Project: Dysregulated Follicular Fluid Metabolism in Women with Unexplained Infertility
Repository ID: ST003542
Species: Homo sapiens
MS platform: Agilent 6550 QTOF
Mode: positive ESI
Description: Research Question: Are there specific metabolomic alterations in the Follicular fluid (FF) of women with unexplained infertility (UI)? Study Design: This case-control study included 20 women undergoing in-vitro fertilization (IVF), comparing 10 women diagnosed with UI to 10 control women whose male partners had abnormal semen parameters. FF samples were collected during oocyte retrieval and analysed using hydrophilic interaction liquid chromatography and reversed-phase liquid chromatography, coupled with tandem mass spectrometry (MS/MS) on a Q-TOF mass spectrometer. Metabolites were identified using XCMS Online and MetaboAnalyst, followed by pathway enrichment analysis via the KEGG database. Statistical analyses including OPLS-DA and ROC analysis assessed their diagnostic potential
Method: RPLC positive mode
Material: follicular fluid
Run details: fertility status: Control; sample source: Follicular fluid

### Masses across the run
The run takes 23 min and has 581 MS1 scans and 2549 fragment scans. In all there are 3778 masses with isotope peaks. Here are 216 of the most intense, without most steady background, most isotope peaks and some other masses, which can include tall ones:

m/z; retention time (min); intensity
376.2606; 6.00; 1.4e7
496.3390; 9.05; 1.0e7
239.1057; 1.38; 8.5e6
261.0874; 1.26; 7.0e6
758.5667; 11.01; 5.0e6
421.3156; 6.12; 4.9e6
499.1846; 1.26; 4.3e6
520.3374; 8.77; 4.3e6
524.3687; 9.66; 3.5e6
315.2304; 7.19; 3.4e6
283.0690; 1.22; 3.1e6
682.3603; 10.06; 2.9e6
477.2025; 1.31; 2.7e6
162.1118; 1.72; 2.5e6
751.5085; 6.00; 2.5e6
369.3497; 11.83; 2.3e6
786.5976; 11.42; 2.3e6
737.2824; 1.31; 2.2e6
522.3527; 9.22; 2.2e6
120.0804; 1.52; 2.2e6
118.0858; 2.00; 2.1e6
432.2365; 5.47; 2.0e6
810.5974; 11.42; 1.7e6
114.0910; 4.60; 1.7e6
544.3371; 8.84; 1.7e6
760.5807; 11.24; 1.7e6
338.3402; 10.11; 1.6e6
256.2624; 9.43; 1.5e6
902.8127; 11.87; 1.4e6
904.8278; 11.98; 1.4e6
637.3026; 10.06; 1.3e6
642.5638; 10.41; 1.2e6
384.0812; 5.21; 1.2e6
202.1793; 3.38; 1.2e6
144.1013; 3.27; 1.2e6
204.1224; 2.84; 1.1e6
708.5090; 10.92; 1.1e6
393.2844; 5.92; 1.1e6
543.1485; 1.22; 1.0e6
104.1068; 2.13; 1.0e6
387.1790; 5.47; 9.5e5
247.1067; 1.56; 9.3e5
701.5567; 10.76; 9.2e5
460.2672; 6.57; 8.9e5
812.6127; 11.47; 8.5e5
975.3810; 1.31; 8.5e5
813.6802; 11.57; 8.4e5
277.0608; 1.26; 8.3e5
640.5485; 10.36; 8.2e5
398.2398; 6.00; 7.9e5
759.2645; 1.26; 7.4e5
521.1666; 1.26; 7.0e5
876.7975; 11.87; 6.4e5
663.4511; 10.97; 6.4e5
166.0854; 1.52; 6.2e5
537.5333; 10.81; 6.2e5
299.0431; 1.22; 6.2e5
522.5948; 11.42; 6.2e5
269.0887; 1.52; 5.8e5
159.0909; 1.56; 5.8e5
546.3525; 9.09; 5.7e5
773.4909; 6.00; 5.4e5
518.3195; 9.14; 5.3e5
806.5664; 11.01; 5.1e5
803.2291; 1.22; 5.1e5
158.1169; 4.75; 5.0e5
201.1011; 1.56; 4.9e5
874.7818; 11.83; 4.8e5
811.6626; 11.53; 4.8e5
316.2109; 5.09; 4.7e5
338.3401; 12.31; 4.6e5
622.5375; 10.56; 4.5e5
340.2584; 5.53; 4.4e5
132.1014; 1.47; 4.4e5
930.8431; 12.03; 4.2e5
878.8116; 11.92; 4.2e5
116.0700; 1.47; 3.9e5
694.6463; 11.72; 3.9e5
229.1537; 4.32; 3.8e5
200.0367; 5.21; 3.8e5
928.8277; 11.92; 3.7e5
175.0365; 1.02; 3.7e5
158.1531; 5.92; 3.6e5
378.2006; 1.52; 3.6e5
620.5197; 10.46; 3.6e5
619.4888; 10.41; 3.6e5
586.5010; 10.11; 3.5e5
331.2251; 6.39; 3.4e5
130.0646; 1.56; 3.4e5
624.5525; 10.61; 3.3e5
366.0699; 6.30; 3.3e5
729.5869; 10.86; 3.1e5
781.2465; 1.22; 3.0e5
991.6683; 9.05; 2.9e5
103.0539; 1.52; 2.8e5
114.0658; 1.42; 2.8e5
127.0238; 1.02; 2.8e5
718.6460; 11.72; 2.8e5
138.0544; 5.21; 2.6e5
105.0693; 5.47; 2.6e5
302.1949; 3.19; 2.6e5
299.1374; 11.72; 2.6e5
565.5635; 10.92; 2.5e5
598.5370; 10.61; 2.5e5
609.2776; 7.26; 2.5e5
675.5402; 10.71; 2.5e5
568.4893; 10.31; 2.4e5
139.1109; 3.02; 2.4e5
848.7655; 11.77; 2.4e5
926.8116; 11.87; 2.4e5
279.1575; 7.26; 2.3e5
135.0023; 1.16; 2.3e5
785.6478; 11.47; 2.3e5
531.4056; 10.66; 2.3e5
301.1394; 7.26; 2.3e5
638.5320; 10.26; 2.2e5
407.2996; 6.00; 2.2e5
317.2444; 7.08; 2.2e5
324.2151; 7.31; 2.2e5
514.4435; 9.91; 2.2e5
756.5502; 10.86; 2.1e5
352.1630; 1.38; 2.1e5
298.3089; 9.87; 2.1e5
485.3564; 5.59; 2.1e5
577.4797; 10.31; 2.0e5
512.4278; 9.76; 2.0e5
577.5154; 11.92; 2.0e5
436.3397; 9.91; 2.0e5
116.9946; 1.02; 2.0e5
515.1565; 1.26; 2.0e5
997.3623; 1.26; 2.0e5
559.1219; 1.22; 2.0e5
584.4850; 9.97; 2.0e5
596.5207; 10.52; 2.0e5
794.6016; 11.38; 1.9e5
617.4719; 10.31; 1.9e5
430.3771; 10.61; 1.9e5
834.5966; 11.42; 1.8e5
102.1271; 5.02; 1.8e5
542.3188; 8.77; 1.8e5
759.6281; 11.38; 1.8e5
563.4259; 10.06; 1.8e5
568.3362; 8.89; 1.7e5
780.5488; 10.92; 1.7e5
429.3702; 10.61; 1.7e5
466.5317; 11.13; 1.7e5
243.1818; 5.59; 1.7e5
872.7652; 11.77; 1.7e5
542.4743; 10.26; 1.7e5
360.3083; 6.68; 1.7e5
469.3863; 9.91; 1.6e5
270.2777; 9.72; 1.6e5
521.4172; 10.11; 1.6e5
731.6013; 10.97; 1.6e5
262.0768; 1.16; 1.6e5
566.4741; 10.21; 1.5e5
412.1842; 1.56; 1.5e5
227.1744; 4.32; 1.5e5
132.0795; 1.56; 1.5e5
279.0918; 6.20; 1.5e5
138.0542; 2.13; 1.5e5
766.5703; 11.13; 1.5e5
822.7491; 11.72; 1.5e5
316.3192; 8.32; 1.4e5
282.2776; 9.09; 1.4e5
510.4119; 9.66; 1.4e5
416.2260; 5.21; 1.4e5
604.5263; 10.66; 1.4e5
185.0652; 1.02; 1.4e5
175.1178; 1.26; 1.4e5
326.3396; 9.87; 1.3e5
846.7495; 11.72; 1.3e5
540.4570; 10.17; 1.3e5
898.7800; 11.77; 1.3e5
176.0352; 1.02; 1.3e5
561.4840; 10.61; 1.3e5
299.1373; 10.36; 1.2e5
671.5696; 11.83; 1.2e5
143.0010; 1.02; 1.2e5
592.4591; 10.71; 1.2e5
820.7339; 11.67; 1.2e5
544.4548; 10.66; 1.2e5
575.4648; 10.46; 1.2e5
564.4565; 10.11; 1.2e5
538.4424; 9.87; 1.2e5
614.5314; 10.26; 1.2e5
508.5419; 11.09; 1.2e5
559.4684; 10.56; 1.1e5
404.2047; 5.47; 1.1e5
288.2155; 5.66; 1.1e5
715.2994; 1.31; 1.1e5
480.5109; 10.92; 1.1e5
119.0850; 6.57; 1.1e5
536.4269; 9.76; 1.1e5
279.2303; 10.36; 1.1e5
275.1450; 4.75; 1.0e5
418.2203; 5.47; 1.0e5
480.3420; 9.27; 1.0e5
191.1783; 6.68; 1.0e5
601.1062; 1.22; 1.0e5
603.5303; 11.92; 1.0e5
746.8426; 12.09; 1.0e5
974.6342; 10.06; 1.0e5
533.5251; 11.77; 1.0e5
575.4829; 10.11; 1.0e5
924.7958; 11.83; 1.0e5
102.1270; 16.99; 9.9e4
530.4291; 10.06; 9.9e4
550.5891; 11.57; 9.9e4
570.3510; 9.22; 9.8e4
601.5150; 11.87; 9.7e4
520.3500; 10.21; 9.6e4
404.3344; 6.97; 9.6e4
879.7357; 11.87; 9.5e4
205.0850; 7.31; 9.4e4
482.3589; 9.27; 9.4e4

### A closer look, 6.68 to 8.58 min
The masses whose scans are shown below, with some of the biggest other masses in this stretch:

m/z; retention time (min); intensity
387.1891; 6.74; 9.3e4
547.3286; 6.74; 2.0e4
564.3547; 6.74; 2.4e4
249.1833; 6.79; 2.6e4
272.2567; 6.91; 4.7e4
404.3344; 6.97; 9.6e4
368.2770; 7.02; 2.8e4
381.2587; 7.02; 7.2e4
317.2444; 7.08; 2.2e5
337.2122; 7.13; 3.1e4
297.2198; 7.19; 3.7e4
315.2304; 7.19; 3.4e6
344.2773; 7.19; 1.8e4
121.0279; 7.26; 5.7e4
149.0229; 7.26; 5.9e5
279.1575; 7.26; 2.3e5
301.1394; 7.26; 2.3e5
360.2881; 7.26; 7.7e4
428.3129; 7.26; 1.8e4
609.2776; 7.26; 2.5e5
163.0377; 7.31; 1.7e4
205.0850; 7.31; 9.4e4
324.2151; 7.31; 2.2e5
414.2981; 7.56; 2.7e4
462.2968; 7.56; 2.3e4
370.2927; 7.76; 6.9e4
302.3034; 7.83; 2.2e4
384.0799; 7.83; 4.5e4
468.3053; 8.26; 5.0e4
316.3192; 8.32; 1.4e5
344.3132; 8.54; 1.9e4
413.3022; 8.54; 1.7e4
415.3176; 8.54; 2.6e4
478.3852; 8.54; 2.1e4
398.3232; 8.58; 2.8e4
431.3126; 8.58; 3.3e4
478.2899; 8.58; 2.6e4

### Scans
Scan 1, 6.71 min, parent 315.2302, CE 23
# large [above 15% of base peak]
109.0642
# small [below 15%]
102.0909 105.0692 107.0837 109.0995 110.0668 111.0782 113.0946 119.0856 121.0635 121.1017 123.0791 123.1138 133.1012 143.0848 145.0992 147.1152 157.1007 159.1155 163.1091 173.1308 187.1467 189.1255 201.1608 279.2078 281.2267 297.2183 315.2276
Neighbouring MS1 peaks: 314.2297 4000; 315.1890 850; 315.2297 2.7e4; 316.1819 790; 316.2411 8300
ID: [M+H]+ of C21H30O2; best candidate, uncertain: progesterone, CC(=O)C1CCC2C3CCC4=CC(=O)CCC4(C)C3CCC12C. Estimated probability 0.58.
Peak formulas, by exact mass: 315.2276 precursor; 297.2183 C21H29O+ (loss of H2O); 279.2078 C21H27+ (loss of 2 H2O); 187.1467 C14H19+; 173.1308 C13H17+; 159.1155 C12H15+; 157.1007 C12H13+; 147.1152 C11H15+; 123.0791 C8H11O+; 109.0995 C8H13+; 109.0642 C7H9O+; 107.0837 C8H11+
Chance of each structure for C21H30O2 [M+H]+: progesterone, CC(=O)C1CCC2C3CCC4=CC(=O)CCC4(C)C3CCC12C 0.58; C=C1CCC(O)CC1=CC=C1CCCC2(C)C(C(C)=O)CCC12 0.08; CC(=O)C1CCC2C1CCC1(C)C2CCC2=CC(=O)CCC21C 0.07; CC(C)C12CCC3C(CCC4=CC(=O)CCC43C)C1CCC2=O 0.04; something else 0.23

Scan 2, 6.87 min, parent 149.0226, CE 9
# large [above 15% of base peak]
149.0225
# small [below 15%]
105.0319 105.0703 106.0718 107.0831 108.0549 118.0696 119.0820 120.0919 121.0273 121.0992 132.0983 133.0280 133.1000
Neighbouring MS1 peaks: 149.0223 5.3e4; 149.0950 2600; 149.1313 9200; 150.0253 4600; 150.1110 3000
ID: Ion formula probably C8H5O3+. May be an in-source fragment.

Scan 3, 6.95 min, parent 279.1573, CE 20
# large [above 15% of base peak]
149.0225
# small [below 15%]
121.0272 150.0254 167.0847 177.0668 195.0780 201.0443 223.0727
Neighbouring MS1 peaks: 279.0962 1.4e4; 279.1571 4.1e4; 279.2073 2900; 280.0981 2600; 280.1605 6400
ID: [M+H]+ of C16H22O4; a weak lead is Dibutyl phthalate, CCCCOC(=O)c1ccccc1C(=O)OCCCC or something close to it. Estimated probability 0.52.
Peak formulas, by exact mass: 149.0225 C8H5O3+

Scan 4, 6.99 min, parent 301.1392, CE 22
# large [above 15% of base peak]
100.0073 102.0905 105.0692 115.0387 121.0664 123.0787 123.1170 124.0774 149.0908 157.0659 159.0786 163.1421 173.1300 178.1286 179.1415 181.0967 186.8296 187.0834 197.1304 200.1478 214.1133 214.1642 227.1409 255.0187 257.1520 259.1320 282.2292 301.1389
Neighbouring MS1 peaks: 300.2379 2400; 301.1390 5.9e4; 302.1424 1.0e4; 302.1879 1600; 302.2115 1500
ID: Appears at about the same time as scan 3, and together they fit one molecule, C16H22O4, as [M+H]+ there and [M+Na]+ here. The ion is then C16H22NaO4+.

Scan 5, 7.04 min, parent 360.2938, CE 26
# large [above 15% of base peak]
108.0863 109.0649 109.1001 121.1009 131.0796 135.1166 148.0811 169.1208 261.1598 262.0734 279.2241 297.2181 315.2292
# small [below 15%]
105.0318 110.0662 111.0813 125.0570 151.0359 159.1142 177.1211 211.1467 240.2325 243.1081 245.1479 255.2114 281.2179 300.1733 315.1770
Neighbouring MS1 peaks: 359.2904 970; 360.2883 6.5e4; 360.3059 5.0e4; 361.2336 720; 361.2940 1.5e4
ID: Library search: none. Formula: undetermined. By mass alone: 109.1001 C8H13+.

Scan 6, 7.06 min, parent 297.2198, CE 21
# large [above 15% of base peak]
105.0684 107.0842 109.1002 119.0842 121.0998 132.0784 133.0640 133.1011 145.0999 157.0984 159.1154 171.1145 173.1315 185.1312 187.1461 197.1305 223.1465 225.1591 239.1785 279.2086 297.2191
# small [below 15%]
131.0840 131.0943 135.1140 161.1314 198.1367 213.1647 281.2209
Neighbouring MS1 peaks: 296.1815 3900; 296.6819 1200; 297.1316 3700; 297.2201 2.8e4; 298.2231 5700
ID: Ion formula C21H29O+; adduct and structure open. Estimated probability 0.99.
Peak formulas, by exact mass: 297.2191 precursor; 279.2086 C21H27+ (loss of H2O); 223.1465 C17H19+ (loss of C4H10O); 197.1305 C15H17+; 187.1461 C14H19+; 185.1312 C14H17+; 173.1315 C13H17+; 171.1145 C13H15+; 161.1314 C12H17+; 159.1154 C12H15+; 145.0999 C11H13+; 133.0640 C9H9O+; 131.0840 C10H11+; 121.0998 C9H13+; 119.0842 C9H11+; 109.1002 C8H13+; 107.0842 C8H11+; 105.0684 C8H9+

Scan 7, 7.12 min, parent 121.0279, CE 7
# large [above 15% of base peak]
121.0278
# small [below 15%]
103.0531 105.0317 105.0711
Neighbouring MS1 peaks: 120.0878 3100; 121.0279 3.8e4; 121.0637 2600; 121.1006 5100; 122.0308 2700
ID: This mass peaks at the same time as that of scan 2, whose fragments include this mass, so it may be a piece broken off in the ion source. From this scan alone: Ion formula C7H5O2+; adduct and structure open. May be an in-source fragment.

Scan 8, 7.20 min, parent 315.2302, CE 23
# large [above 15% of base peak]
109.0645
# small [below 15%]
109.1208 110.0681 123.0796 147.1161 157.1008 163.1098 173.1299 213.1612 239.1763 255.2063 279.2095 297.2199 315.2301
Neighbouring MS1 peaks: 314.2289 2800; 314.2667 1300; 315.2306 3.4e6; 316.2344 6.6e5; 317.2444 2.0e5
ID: [M+H]+ of C21H30O2; best candidate, uncertain: progesterone, CC(=O)C1CCC2C3CCC4=CC(=O)CCC4(C)C3CCC12C. Estimated probability 0.59.
Peak formulas, by exact mass: 315.2301 precursor; 123.0796 C8H11O+; 109.0645 C7H9O+
Chance of each structure for C21H30O2 [M+H]+: progesterone, CC(=O)C1CCC2C3CCC4=CC(=O)CCC4(C)C3CCC12C 0.59; C=C1CCC(O)CC1=CC=C1CCCC2(C)C(C(C)=O)CCC12 0.08; CC(=O)C1CCC2C1CCC1(C)C2CCC2=CC(=O)CCC21C 0.07; CC(C)C12CCC3C(CCC4=CC(=O)CCC43C)C1CCC2=O 0.04; something else 0.22

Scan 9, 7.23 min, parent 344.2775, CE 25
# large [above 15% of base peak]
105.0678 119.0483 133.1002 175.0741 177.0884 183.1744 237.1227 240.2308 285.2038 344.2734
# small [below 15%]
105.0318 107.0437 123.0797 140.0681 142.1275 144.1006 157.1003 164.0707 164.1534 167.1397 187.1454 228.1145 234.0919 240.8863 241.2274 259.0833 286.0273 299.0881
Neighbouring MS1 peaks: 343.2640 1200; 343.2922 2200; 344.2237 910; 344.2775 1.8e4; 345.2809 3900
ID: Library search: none. Formula: undetermined. Losses from the precursor: C3H9N to 285.2038. By mass alone: 144.1006 C7H14NO2+, 133.1002 C10H13+, 123.0797 C8H11O+.

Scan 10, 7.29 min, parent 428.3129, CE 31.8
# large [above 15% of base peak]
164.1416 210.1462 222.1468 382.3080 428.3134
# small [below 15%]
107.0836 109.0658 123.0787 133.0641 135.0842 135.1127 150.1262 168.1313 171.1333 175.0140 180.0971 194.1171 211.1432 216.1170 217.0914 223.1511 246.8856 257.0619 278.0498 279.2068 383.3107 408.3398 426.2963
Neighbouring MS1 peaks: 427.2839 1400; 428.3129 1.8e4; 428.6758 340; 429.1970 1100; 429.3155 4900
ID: Ion formula probably C27H42NO3+. Estimated probability 0.57.
Peak formulas, by exact mass: 428.3134 precursor; 382.3080 C26H40NO+ (loss of CH2O2); 222.1468 C13H20NO2+; 210.1462 C12H20NO2+; 164.1416 C11H18N+; 150.1262 C10H16N+; 133.0641 C9H9O+; 123.0787 C8H11O+

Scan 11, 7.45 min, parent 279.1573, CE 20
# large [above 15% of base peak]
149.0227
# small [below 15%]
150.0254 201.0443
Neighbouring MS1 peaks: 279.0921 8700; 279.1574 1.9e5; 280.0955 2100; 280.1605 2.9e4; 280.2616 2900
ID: Likely formula C16H22O4 ([M+H]+, ion C16H23O4+). Estimated probability 0.78.
Peak formulas, by exact mass: 149.0227 C8H5O3+
Chance of each structure for C16H22O4 [M+H]+: Dibutyl phthalate, CCCCOC(=O)c1ccccc1C(=O)OCCCC 0.36; Diisobutyl phthalate, CC(C)COC(=O)c1ccccc1C(=O)OCC(C)C 0.03; something else 0.61

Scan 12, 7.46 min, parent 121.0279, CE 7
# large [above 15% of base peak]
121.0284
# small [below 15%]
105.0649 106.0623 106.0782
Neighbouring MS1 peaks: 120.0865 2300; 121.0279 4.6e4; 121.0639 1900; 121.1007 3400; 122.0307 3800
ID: This mass peaks at the same time as that of scan 2, whose fragments include this mass, so it may be a piece formed before the scan. Going by this scan only: Ion formula probably C7H5O2+. This scan alone may not settle the call.

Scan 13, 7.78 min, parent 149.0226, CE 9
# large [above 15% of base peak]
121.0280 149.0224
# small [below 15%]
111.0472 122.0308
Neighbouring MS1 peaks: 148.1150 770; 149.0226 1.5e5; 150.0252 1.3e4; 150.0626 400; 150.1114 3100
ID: Ion formula C8H5O3+; adduct and structure open. May be an in-source fragment. Estimated probability 1.00.
Peak formulas, by exact mass: 149.0224 precursor; 121.0280 C7H5O2+ (loss of CO)

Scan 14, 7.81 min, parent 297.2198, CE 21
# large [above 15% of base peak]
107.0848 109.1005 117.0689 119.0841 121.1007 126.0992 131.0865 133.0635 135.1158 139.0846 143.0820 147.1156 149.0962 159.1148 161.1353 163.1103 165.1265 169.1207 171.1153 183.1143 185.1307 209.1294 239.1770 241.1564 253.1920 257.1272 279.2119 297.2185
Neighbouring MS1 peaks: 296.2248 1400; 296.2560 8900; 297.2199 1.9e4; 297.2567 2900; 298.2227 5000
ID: Ion formula probably C21H29O+. Estimated probability 0.68.
Peak formulas, by exact mass: 297.2185 precursor; 241.1564 C17H21O+ (loss of C4H8); 239.1770 C18H23+ (loss of C3H6O); 185.1307 C14H17+; 171.1153 C13H15+; 165.1265 C11H17O+; 163.1103 C11H15O+; 159.1148 C12H15+; 147.1156 C11H15+; 135.1158 C10H15+; 133.0635 C9H9O+; 121.1007 C9H13+; 119.0841 C9H11+; 117.0689 C9H9+; 109.1005 C8H13+; 107.0848 C8H11+

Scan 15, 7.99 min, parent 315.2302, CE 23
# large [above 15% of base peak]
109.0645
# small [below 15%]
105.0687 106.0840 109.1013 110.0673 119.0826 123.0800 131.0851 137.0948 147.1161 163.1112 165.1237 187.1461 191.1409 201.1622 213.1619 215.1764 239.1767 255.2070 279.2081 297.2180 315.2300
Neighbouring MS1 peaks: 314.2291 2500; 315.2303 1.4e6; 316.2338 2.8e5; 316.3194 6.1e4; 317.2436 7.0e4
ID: [M+H]+ of C21H30O2; best candidate, uncertain: progesterone, CC(=O)C1CCC2C3CCC4=CC(=O)CCC4(C)C3CCC12C. Estimated probability 0.58.
Peak formulas, by exact mass: 315.2300 precursor; 297.2180 C21H29O+ (loss of H2O); 279.2081 C21H27+ (loss of 2 H2O); 147.1161 C11H15+; 123.0800 C8H11O+; 109.0645 C7H9O+; 105.0687 C8H9+
Chance of each structure for C21H30O2 [M+H]+: progesterone, CC(=O)C1CCC2C3CCC4=CC(=O)CCC4(C)C3CCC12C 0.58; C=C1CCC(O)CC1=CC=C1CCCC2(C)C(C(C)=O)CCC12 0.08; CC(=O)C1CCC2C1CCC1(C)C2CCC2=CC(=O)CCC21C 0.07; CC(C)C12CCC3C(CCC4=CC(=O)CCC43C)C1CCC2=O 0.04; something else 0.23

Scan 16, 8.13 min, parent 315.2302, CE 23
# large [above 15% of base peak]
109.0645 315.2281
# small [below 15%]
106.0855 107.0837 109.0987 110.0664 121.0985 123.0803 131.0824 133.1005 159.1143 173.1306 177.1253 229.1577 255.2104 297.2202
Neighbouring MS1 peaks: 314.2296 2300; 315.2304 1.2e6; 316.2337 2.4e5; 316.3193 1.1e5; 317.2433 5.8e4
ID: [M+H]+ of C21H30O2; a weak lead is progesterone, CC(=O)C1CCC2C3CCC4=CC(=O)CCC4(C)C3CCC12C or something close to it. Estimated probability 0.67. Likely class: Steroids and steroid derivatives. This scan alone may not settle the call.
Peak formulas, by exact mass: 315.2281 precursor; 177.1253 C12H17O+; 123.0803 C8H11O+; 109.0645 C7H9O+; 107.0837 C8H11+
Chance of each structure for C21H30O2 [M+H]+: progesterone, CC(=O)C1CCC2C3CCC4=CC(=O)CCC4(C)C3CCC12C 0.47; CC(=O)C1CCC2C1CCC1(C)C2CCC2=CC(=O)CCC21C 0.14; C=C1CCC(O)CC1=CC=C1CCCC2(C)C(C(C)=O)CCC12 0.09; CC(C)C12CCC3C(CCC4=CC(=O)CCC43C)C1CCC2=O 0.05; CC(=O)C1CCC2C3CCC4=CCC(=O)CC4(C)C3CCC12C 0.03; something else 0.22

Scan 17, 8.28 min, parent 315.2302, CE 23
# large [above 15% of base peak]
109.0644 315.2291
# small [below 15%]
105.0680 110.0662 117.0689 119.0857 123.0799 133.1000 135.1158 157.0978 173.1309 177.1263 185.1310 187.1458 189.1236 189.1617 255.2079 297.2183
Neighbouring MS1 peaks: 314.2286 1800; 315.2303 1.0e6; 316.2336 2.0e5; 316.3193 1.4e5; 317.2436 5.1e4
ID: [M+H]+ of C21H30O2; best candidate, uncertain: progesterone, CC(=O)C1CCC2C3CCC4=CC(=O)CCC4(C)C3CCC12C. Estimated probability 0.58. Likely class: Steroids and steroid derivatives.
Peak formulas, by exact mass: 315.2291 precursor; 297.2183 C21H29O+ (loss of H2O); 177.1263 C12H17O+; 123.0799 C8H11O+; 109.0644 C7H9O+
Chance of each structure for C21H30O2 [M+H]+: progesterone, CC(=O)C1CCC2C3CCC4=CC(=O)CCC4(C)C3CCC12C 0.58; C=C1CCC(O)CC1=CC=C1CCCC2(C)C(C(C)=O)CCC12 0.08; CC(=O)C1CCC2C1CCC1(C)C2CCC2=CC(=O)CCC21C 0.07; CC(C)C12CCC3C(CCC4=CC(=O)CCC43C)C1CCC2=O 0.04; something else 0.23

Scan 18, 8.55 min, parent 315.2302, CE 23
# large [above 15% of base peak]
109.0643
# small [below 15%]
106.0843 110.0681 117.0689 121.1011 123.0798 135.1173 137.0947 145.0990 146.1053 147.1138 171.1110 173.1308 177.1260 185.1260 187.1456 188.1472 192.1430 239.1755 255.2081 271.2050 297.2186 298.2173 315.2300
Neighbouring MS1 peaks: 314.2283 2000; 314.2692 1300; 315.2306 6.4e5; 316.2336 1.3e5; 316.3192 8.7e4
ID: [M+H]+ of C21H30O2; best candidate, uncertain: progesterone, CC(=O)C1CCC2C3CCC4=CC(=O)CCC4(C)C3CCC12C. Estimated probability 0.57.
Peak formulas, by exact mass: 315.2300 precursor; 297.2186 C21H29O+ (loss of H2O); 123.0798 C8H11O+; 117.0689 C9H9+; 109.0643 C7H9O+
Chance of each structure for C21H30O2 [M+H]+: progesterone, CC(=O)C1CCC2C3CCC4=CC(=O)CCC4(C)C3CCC12C 0.57; C=C1CCC(O)CC1=CC=C1CCCC2(C)C(C(C)=O)CCC12 0.08; CC(=O)C1CCC2C1CCC1(C)C2CCC2=CC(=O)CCC21C 0.07; CC(C)C12CCC3C(CCC4=CC(=O)CCC43C)C1CCC2=O 0.04; something else 0.24

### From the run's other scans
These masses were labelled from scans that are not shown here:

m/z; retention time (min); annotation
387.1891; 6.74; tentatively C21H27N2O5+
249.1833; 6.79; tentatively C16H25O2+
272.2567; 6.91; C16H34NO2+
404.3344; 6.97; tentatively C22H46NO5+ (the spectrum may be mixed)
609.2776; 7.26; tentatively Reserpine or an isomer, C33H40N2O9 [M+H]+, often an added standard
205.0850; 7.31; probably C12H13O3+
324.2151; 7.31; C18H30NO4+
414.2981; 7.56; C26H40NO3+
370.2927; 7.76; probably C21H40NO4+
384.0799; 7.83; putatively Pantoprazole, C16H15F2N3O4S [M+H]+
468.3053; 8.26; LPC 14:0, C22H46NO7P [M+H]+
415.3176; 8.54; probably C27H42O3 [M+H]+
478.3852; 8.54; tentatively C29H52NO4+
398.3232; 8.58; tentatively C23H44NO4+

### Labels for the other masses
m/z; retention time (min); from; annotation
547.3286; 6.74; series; likely an ethoxylated polymer, one of a series 44.026 Da apart in neutral mass
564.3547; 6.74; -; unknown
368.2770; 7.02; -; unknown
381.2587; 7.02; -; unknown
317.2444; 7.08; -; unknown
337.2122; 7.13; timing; probably [M+Na]+ of the molecule that gives 315.2304 (tentatively progesterone)
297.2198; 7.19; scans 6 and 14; C21H29O+
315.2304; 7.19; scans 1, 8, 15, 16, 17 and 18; tentatively progesterone, C21H30O2 [M+H]+
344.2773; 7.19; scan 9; unknown
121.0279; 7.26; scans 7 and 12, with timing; C7H5O2+, probably an in-source fragment of the molecule that gives 149.0229 (tentatively C8H5O3+)
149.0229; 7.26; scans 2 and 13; tentatively C8H5O3+
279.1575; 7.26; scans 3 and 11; tentatively Dibutyl phthalate or an isomer, C16H22O4 [M+H]+, usually a lab contaminant
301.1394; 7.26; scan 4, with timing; probably [M+Na]+ of the molecule that gives 279.1575 (tentatively Dibutyl phthalate or an isomer), usually a lab contaminant
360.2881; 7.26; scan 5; unknown
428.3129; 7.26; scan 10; tentatively C27H42NO3+
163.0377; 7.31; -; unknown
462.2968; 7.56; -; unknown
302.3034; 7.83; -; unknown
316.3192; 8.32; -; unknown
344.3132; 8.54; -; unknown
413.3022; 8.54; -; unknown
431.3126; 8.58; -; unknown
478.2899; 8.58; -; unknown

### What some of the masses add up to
- At 7.19 min, 2 masses probably come from one molecule, tentatively progesterone (C21H30O2): 315.2304 [M+H]+ and 337.2122 [M+Na]+.
- At 7.26 min, 2 masses probably come from one molecule, tentatively Dibutyl phthalate or an isomer (C16H22O4), usually a lab contaminant: 279.1575 [M+H]+ and 301.1394 [M+Na]+.